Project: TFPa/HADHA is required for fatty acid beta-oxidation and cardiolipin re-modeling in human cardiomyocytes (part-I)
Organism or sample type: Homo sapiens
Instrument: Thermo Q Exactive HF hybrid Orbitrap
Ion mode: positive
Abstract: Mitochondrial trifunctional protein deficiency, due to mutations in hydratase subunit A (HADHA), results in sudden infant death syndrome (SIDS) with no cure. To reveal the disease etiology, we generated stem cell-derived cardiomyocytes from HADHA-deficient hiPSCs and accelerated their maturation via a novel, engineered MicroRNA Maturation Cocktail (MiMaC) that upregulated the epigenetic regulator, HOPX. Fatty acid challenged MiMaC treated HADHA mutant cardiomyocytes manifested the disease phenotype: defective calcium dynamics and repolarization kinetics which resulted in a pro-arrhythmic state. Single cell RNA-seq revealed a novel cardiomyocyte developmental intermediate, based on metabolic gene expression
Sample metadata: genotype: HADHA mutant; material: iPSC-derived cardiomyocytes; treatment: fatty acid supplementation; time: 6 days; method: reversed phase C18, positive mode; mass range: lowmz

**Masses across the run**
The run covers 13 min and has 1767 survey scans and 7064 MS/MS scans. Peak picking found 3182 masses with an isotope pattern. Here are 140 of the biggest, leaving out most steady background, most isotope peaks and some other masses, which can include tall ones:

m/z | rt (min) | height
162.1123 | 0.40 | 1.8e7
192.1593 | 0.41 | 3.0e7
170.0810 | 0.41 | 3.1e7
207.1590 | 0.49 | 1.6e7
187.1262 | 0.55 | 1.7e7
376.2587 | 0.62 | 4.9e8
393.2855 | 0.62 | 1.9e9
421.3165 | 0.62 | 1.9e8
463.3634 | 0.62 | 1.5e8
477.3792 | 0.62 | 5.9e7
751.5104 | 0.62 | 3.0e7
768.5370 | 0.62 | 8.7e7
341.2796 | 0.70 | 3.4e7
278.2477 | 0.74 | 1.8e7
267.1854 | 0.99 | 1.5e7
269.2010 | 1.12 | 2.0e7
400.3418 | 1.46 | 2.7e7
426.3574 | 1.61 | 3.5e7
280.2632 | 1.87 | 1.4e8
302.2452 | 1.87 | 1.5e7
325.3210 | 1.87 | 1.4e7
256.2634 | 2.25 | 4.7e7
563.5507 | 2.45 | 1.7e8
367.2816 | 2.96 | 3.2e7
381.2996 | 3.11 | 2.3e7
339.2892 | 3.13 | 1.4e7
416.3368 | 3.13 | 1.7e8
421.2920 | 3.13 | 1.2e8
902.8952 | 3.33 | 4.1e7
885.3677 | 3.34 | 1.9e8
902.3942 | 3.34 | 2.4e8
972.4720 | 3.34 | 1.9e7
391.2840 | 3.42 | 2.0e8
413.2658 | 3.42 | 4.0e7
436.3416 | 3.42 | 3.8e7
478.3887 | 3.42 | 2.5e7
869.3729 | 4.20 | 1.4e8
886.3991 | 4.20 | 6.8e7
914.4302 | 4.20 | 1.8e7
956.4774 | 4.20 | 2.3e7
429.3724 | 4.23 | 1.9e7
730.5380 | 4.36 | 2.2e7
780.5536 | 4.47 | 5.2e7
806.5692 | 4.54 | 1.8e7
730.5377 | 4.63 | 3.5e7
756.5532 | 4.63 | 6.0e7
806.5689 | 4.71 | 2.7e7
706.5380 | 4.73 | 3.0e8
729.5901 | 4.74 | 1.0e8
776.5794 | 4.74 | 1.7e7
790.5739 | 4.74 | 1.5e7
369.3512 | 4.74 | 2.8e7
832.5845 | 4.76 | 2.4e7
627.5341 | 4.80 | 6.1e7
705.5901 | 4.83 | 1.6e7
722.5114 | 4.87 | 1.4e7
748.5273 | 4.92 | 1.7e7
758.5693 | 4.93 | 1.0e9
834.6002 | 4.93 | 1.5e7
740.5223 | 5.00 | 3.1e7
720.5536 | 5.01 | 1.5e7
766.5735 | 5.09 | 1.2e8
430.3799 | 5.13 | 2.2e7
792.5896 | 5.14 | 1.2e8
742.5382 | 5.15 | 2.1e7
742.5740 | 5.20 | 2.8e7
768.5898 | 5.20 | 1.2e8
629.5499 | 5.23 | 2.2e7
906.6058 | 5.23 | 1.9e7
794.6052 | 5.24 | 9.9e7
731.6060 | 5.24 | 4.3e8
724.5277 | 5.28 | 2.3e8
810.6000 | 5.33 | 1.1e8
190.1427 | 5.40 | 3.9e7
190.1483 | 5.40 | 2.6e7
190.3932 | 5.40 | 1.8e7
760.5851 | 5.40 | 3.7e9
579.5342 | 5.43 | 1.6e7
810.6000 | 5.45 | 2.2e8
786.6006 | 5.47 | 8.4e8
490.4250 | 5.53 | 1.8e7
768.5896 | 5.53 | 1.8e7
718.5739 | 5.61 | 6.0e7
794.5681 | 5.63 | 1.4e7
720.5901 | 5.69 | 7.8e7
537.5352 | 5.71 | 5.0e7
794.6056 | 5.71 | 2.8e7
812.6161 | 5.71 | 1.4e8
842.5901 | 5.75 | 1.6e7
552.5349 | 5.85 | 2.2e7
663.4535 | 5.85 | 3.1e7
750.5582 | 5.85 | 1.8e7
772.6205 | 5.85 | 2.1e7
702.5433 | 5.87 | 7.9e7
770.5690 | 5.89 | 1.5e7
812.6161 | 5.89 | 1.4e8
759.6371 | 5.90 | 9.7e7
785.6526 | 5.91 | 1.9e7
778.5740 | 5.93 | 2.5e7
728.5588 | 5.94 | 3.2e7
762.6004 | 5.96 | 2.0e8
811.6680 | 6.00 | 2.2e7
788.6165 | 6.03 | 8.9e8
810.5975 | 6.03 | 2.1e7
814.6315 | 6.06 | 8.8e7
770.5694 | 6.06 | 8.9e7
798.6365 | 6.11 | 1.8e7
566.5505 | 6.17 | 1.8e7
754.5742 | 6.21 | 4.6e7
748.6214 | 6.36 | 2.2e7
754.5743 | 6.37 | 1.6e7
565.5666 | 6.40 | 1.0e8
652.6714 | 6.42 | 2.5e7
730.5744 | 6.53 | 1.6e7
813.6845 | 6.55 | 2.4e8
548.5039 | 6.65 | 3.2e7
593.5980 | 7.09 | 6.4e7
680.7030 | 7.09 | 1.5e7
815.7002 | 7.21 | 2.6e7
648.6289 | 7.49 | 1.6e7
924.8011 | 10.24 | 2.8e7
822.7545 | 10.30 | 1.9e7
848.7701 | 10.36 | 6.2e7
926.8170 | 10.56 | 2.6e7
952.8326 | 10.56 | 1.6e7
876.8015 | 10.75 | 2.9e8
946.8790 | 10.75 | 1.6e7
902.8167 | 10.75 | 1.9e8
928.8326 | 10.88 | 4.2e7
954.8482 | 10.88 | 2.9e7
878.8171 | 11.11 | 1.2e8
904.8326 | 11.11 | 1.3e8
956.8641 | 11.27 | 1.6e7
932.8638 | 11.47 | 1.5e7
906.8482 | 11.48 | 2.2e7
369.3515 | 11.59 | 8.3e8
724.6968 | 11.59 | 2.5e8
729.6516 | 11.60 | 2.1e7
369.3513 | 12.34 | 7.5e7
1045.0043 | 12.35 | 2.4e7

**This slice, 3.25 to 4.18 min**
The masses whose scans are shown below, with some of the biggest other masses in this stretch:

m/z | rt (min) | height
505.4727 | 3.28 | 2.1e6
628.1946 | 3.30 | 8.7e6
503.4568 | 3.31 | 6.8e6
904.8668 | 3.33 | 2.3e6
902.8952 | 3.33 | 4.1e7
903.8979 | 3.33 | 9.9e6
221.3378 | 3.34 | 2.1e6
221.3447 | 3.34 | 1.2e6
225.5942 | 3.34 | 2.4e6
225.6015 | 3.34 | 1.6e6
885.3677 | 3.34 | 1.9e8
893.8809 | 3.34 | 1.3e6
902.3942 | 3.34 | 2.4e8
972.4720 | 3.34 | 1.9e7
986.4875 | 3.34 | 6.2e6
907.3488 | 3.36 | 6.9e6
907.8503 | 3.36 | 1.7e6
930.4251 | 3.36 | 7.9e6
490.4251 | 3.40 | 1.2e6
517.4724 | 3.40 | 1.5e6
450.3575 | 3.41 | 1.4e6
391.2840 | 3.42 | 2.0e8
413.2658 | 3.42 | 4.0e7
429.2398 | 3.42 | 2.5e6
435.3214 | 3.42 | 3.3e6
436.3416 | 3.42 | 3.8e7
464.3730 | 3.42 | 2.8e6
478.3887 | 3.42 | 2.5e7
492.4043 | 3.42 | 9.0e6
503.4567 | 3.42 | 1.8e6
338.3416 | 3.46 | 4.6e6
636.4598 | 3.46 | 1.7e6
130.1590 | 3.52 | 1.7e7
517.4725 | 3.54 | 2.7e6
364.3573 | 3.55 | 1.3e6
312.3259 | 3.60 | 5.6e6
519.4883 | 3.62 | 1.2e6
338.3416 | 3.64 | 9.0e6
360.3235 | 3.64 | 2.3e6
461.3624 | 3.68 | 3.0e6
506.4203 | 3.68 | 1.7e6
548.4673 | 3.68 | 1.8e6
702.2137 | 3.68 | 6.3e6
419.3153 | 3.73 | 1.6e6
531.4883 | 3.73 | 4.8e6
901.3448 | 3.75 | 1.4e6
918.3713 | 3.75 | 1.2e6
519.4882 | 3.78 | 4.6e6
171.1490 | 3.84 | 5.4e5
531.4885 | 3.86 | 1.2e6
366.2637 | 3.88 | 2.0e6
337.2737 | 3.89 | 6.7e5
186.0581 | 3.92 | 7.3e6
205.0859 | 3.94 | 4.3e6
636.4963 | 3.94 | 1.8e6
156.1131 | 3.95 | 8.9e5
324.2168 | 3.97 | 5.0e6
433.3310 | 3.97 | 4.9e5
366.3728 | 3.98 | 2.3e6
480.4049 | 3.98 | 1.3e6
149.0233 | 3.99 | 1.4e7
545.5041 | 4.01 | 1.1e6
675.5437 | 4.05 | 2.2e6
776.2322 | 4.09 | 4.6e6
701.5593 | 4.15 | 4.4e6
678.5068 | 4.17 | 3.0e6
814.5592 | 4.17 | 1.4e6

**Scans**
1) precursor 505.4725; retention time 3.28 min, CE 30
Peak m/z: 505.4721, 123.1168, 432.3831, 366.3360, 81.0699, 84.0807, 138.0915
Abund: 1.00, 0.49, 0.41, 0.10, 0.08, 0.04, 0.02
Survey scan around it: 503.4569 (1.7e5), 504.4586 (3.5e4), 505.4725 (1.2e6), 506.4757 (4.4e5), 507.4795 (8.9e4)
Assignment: Fragment formulas: 432.3831 C28H50NO2+, 366.3360 C23H44NO2+, 123.1168 C9H15+, 81.0699 C6H9+. Best ion formula, uncertain: C32H61N2O2+. (p = 0.82)

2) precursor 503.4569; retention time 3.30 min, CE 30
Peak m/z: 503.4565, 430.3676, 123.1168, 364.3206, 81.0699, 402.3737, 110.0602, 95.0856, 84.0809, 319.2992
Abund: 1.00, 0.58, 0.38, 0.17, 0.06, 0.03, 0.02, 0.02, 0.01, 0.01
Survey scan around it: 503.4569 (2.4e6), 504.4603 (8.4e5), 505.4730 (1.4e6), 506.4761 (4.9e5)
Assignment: Peaks explained: 430.3676 C28H48NO2+, 364.3206 C23H42NO2+, 123.1168 C9H15+. C32H59N2O2+ fits the precursor's mass; [M+H]+ of C32H58N2O2. Structure not assigned.

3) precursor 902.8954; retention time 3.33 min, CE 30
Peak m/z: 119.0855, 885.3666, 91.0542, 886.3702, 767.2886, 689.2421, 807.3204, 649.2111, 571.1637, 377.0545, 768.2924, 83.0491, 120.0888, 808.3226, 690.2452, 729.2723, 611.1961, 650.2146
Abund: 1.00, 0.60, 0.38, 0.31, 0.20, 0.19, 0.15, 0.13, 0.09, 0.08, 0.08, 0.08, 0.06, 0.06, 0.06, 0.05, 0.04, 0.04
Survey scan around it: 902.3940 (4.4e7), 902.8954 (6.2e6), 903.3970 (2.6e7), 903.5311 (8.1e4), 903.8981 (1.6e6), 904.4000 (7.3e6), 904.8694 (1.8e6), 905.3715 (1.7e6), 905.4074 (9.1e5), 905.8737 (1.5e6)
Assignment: Fragments with one fitting formula: 119.0855 C9H11+, 91.0542 C7H7+, 83.0491 C5H7O+. No formula scored well. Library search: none.

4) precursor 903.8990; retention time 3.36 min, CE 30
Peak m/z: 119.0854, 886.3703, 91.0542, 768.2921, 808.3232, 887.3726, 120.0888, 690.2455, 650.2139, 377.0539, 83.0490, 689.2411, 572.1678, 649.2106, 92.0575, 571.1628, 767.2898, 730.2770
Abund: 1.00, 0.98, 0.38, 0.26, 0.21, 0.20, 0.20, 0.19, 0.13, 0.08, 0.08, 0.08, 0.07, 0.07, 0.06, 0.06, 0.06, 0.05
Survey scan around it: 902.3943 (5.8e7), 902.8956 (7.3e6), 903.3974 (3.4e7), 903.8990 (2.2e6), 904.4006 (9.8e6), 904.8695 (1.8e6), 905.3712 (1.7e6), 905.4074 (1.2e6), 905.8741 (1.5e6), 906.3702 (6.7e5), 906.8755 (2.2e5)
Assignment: Fragments with one fitting formula: 119.0854 C9H11+, 91.0542 C7H7+, 83.0490 C5H7O+. No formula scored well. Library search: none.

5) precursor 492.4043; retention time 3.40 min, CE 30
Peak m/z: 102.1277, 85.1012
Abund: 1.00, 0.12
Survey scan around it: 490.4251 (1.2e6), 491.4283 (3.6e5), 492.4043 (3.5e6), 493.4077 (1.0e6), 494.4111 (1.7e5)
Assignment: Best ion formula, uncertain: C30H54NO4+. (p = 0.81)

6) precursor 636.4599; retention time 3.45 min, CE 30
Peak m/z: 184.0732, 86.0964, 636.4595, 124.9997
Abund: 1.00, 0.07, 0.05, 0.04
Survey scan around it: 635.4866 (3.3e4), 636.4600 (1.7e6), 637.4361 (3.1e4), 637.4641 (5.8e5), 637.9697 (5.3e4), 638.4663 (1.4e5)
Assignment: Lipid PC 25:0 (C33H66NO8P, [M+H]+); chains and positions are not fixed. (p = 0.98)

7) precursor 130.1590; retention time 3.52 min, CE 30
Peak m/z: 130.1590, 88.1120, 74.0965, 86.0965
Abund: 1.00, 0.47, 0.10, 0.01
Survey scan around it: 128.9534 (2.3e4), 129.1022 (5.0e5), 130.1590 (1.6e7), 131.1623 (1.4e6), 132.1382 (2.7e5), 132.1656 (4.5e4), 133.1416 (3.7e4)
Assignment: Fragments: 88.1120 C5H14N+, 74.0965 C4H12N+. The ion is C8H20N+. (p = 1.00) Class: Organonitrogen compounds.

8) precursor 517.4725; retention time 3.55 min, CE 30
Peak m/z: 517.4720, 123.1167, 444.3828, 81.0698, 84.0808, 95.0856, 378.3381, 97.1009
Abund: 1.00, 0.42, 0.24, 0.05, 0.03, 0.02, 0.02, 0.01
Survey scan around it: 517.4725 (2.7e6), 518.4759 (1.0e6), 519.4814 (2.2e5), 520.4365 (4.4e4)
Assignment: Fragments: 444.3828 C29H50NO2+, 123.1167 C9H15+, 81.0698 C6H9+. Formula C33H60N2O2 ([M+H]+), rings plus double bonds: 5. No structure assigned.

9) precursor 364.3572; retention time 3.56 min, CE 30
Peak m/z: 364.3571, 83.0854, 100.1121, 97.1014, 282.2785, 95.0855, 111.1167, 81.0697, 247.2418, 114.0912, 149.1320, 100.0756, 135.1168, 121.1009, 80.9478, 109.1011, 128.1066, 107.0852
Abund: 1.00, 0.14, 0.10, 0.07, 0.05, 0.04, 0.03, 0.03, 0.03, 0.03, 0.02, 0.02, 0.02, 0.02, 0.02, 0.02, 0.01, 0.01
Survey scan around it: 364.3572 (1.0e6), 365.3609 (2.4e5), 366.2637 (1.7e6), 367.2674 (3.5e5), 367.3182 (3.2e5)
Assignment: Assigned ions: 100.1121 C6H14N+, 97.1014 C7H13+, 83.0854 C6H11+. C24H46NO+; most likely C24H45NO as [M+H]+. No structure assigned. (p = 0.86)

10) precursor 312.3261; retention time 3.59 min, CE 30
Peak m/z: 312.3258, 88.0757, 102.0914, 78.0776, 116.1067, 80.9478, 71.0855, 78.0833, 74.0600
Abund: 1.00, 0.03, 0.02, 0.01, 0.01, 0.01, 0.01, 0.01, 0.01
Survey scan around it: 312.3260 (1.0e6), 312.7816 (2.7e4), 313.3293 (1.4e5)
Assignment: Assigned product ions: 116.1067 C6H14NO+, 102.0914 C5H12NO+, 88.0757 C4H10NO+, 71.0855 C5H11+. C20H42NO+; most likely C20H41NO as [M+H]+. No structure assigned. (p = 0.94)

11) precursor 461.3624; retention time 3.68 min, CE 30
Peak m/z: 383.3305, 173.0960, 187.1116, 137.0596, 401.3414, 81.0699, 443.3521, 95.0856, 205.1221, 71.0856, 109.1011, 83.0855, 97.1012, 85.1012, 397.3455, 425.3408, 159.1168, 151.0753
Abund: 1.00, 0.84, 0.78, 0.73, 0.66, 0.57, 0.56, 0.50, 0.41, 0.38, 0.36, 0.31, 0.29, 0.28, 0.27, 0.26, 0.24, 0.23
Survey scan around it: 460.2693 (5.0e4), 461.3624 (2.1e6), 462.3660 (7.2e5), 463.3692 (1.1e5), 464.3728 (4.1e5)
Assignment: Assigned product ions: 401.3414 C27H45O2+, 383.3305 C27H43O+, 187.1116 C13H15O+, 173.0960 C12H13O+, 137.0596 C8H9O2+, 81.0699 C6H9+. The ion is C29H49O4+. (p = 0.97)

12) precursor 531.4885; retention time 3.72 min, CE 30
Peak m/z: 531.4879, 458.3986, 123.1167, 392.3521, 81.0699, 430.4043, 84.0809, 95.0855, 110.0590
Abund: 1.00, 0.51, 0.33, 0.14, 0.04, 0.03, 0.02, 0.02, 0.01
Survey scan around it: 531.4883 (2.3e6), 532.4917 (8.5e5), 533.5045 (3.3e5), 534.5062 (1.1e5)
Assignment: Fragment formulas: 458.3986 C30H52NO2+, 392.3521 C25H46NO2+, 123.1167 C9H15+, 81.0699 C6H9+. Level 4: C34H62N2O2 | [M+H]+.

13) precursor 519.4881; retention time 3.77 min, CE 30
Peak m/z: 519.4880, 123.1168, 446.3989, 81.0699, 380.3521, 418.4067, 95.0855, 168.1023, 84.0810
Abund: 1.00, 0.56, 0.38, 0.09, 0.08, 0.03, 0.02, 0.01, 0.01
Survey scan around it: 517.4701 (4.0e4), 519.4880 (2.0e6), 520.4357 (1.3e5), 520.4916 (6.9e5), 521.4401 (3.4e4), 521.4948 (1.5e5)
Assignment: Fragment formulas: 446.3989 C29H52NO2+, 380.3521 C24H46NO2+, 123.1168 C9H15+, 81.0699 C6H9+. Best ion formula, uncertain: C33H63N2O2+. (p = 0.79)

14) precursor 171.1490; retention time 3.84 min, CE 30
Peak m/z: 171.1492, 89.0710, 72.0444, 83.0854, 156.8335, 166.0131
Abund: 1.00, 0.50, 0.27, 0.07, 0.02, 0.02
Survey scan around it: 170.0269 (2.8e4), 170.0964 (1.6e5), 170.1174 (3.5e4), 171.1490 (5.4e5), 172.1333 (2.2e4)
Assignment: Fragments: 89.0710 C3H9N2O+, 83.0854 C6H11+, 72.0444 C3H6NO+. C9H19N2O+; most likely C9H18N2O as [M+H]+. No structure assigned. (p = 0.90).
Possible structures for C9H18N2O [M+H]+ (probability):
  3-Cyclohexyl-1,1-dimethylurea, CN(C)C(=O)NC1CCCCC1, p=0.14
  other, p=0.86

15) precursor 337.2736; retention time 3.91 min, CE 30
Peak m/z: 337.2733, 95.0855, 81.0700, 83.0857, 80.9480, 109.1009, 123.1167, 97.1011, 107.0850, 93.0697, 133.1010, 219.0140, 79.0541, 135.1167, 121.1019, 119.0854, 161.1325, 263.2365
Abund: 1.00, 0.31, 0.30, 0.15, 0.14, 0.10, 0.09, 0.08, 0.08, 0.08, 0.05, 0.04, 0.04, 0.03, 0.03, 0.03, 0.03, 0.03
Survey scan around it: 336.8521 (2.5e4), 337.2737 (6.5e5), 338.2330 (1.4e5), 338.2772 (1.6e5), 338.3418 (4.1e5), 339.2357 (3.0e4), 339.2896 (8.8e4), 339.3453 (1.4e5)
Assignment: Assigned ions: 123.1167 C9H15+, 109.1009 C8H13+, 97.1011 C7H13+, 95.0855 C7H11+, 83.0857 C6H11+, 81.0700 C6H9+. The ion is C21H37O3+. (p = 1.00)

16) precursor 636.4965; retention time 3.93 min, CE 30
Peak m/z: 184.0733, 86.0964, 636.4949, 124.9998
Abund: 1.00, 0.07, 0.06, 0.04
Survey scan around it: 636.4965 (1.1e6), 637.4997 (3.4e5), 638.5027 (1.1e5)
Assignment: Fragments: 184.0733 C5H15NO4P+, 86.0964 C5H12N+. C34H71NO7P+; most likely C34H70NO7P as [M+H]+. No structure assigned. (p = 1.00)

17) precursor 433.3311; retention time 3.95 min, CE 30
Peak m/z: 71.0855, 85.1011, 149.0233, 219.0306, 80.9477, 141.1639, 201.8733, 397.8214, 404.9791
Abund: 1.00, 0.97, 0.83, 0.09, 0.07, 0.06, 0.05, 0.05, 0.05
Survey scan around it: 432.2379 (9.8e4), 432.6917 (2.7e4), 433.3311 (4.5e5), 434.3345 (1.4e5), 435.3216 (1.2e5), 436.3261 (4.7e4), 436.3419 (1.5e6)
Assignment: Fragment formulas: 85.1011 C6H13+, 71.0855 C5H11+. C27H45O4+; most likely C27H44O4 as [M+H]+. No structure assigned. (p = 0.89).
Possible structures for C27H44O4 [M+H]+ (probability):
  CC(C)CCCCCCCOC(=O)c1ccccc1C(=O)OCCCCCCC(C)C, p=0.14
  2-O-decyl 1-O-nonyl benzene-1,2-dicarboxylate, CCCCCCCCCCOC(=O)c1ccccc1C(=O)OCCCCCCCCC, p=0.09
  other, p=0.77

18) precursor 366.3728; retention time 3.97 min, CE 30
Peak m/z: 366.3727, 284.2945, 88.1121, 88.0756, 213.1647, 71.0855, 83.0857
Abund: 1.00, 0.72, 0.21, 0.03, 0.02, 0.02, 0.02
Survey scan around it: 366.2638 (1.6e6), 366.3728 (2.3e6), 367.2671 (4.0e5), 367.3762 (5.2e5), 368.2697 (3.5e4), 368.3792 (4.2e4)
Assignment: Fragments: 284.2945 C18H38NO+, 88.1121 C5H14N+. C24H48NO+; most likely C24H47NO as [M+H]+. No structure assigned. (p = 0.73)

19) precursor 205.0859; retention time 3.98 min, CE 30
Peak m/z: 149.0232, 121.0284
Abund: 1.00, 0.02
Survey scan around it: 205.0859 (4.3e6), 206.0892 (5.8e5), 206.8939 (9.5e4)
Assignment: The ion is C12H13O3+. (p = 0.99)

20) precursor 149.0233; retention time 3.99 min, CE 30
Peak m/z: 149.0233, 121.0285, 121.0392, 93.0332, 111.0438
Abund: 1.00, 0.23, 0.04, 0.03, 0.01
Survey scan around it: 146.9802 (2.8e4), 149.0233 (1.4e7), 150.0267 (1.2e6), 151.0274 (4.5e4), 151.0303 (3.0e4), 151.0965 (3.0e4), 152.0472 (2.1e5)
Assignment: Peaks explained: 121.0285 C7H5O2+, 93.0332 C6H5O+. The ion is C8H5O3+. (p = 1.00)

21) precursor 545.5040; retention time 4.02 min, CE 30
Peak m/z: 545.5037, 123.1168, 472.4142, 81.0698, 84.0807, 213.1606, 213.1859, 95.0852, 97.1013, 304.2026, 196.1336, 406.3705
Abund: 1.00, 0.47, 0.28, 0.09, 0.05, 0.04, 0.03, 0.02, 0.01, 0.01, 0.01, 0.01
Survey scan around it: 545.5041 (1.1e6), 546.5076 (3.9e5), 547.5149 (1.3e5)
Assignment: Assigned product ions: 472.4142 C31H54NO2+, 123.1168 C9H15+, 84.0807 C5H10N+, 81.0698 C6H9+. C35H65N2O2+; most likely C35H64N2O2 as [M+H]+. No structure assigned. (p = 0.73).
Possible structures for C35H64N2O2 [M+H]+ (probability):
  CCCCCCCCCCCCCCCCCCCCC=CC1CC(=O)N(C2CC(C)(C)NC(C)(C)C2)C1=O (in silico), p=0.20
  other, p=0.80

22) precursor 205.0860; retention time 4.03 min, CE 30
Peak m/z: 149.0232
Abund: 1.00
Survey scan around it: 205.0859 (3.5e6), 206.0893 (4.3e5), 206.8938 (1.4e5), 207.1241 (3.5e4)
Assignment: The ion is C12H13O3+. (p = 0.98)

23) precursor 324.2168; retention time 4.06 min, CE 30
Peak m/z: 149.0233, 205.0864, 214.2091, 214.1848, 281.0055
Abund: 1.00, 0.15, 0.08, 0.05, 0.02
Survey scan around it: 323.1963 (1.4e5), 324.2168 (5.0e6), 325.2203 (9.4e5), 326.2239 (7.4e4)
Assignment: The ion is C18H30NO4+. (p = 0.97)

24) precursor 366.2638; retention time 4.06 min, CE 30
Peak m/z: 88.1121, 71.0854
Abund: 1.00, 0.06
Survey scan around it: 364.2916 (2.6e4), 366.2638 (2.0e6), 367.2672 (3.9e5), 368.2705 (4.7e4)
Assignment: Fragments: 88.1121 C5H14N+, 71.0854 C5H11+. Best ion formula, uncertain: C21H36NO4+. (p = 0.74)

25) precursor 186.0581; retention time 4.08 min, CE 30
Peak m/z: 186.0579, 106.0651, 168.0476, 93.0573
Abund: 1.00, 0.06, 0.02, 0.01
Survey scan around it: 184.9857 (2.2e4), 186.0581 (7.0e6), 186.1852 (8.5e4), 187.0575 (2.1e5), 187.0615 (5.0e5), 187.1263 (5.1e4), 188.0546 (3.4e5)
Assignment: Mass differences fit H2O to 168.0476. Best ion formula, uncertain: C8H12NO2S+. This spectrum alone may not be enough to confirm it. (p = 0.82)

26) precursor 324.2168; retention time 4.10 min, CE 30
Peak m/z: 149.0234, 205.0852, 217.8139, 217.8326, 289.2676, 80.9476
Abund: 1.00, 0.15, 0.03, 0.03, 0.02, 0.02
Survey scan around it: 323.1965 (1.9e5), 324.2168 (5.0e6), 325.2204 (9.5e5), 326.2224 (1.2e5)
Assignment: C18H30NO4+; most likely C18H26O4 as [M+NH4]+. No structure assigned. (p = 0.98).
Possible structures for C18H26O4 [M+NH4]+ (probability):
  1-O-butyl 2-O-hexyl benzene-1,2-dicarboxylate, CCCCCCOC(=O)c1ccccc1C(=O)OCCCC, p=0.12
  other, p=0.88

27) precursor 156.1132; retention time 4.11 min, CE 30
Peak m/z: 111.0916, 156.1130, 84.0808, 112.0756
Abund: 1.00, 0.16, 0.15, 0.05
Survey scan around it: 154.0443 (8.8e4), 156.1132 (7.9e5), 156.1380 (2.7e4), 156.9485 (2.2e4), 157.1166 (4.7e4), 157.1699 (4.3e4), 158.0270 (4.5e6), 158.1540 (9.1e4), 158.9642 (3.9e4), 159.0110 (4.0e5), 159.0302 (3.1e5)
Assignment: Mass differences fit CH3NO to 111.0916. Fragments: 111.0916 C6H11N2+, 84.0808 C5H10N+. C7H14N3O+; most likely C7H13N3O as [M+H]+. No structure assigned. (p = 0.71)

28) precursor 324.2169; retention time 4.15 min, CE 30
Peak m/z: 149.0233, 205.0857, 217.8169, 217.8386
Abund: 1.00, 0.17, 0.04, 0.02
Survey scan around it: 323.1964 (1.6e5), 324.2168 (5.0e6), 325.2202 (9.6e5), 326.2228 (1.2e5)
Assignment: C18H30NO4+; most likely C18H26O4 as [M+NH4]+. No structure assigned. (p = 0.98). Class: Benzene and substituted derivatives.
Possible structures for C18H26O4 [M+NH4]+ (probability):
  1-O-butyl 2-O-hexyl benzene-1,2-dicarboxylate, CCCCCCOC(=O)c1ccccc1C(=O)OCCCC, p=0.12
  other, p=0.88

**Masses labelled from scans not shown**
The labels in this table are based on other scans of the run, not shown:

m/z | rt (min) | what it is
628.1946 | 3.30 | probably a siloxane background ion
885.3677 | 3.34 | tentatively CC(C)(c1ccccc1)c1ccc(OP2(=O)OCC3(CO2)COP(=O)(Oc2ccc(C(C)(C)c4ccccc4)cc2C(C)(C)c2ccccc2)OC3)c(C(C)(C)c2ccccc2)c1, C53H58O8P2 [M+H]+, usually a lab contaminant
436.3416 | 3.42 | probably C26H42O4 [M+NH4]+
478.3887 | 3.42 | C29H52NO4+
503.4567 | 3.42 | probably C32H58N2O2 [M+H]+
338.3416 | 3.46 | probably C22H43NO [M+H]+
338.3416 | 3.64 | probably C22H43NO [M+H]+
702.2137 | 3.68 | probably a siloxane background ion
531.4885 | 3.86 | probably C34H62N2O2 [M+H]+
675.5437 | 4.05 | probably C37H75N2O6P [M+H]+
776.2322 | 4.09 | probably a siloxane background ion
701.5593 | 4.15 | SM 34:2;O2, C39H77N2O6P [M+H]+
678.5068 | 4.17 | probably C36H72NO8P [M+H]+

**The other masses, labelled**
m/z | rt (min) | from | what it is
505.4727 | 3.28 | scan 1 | tentatively C32H61N2O2+
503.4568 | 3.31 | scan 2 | probably C32H58N2O2 [M+H]+
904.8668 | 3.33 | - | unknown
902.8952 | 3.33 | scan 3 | unknown
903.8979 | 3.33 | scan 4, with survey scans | probably an isotope peak of 902.8952
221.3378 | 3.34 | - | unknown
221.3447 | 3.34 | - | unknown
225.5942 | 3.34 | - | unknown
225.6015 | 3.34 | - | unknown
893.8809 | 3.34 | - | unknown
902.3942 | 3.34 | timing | probably [M+NH4]+ of the molecule that gives 885.3677 (C53H58O8P2), usually a lab contaminant
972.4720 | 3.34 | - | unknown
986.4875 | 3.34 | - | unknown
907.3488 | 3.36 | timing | probably [M+Na]+ of the molecule that gives 885.3677 (C53H58O8P2), usually a lab contaminant
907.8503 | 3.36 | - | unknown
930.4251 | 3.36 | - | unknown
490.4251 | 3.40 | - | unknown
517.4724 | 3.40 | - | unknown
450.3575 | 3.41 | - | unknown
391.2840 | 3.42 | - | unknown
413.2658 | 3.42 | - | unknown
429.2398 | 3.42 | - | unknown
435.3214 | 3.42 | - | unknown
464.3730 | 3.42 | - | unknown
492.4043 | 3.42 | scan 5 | tentatively C30H54NO4+
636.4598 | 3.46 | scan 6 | PC 25:0, C33H66NO8P [M+H]+
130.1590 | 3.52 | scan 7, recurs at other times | C8H20N+ (perhaps background, or a peak's tail)
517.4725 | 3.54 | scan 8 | probably C33H60N2O2 [M+H]+
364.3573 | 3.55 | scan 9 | probably C24H45NO [M+H]+
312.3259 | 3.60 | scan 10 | probably C20H41NO [M+H]+
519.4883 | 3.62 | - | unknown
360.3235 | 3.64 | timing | probably [M+Na]+ of the molecule that gives 338.3416 (C22H43NO)
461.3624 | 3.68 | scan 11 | C29H49O4+
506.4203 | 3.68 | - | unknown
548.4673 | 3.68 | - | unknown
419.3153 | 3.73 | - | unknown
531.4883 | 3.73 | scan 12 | probably C34H62N2O2 [M+H]+
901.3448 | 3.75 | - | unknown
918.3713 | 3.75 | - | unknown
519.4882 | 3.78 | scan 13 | tentatively C33H63N2O2+
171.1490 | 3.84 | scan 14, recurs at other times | probably C9H18N2O [M+H]+ (perhaps background, or a peak's tail)
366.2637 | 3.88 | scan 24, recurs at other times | tentatively C21H36NO4+ (perhaps background, or a peak's tail)
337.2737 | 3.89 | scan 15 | C21H37O3+
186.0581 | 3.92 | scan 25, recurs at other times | tentatively C8H12NO2S+ (perhaps background, or a peak's tail)
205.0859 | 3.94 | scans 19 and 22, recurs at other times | C12H13O3+ (perhaps background, or a peak's tail)
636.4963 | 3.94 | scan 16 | probably C34H70NO7P [M+H]+
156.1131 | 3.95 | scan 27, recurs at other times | probably C7H13N3O [M+H]+ (perhaps background, or a peak's tail)
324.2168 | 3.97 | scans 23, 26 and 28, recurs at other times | probably C18H26O4 [M+NH4]+ (perhaps background, or a peak's tail)
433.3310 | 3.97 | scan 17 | probably C27H44O4 [M+H]+
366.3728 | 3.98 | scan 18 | probably C24H47NO [M+H]+
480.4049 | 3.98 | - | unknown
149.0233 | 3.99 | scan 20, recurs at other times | C8H5O3+ (perhaps background, or a peak's tail)
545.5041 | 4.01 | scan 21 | probably C35H64N2O2 [M+H]+
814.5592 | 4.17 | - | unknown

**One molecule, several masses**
- At 3.34 min, 3 masses probably come from one molecule, tentatively CC(C)(c1ccccc1)c1ccc(OP2(=O)OCC3(CO2)COP(=O)(Oc2ccc(C(C)(C)c4ccccc4)cc2C(C)(C)c2ccccc2)OC3)c(C(C)(C)c2ccccc2)c1 (C53H58O8P2), usually a lab contaminant: 885.3677 [M+H]+, 907.3488 [M+Na]+ and 902.3942 [M+NH4]+.
- At 3.64 min, 2 masses probably come from one molecule, C22H43NO: 338.3416 [M+H]+ and 360.3235 [M+Na]+.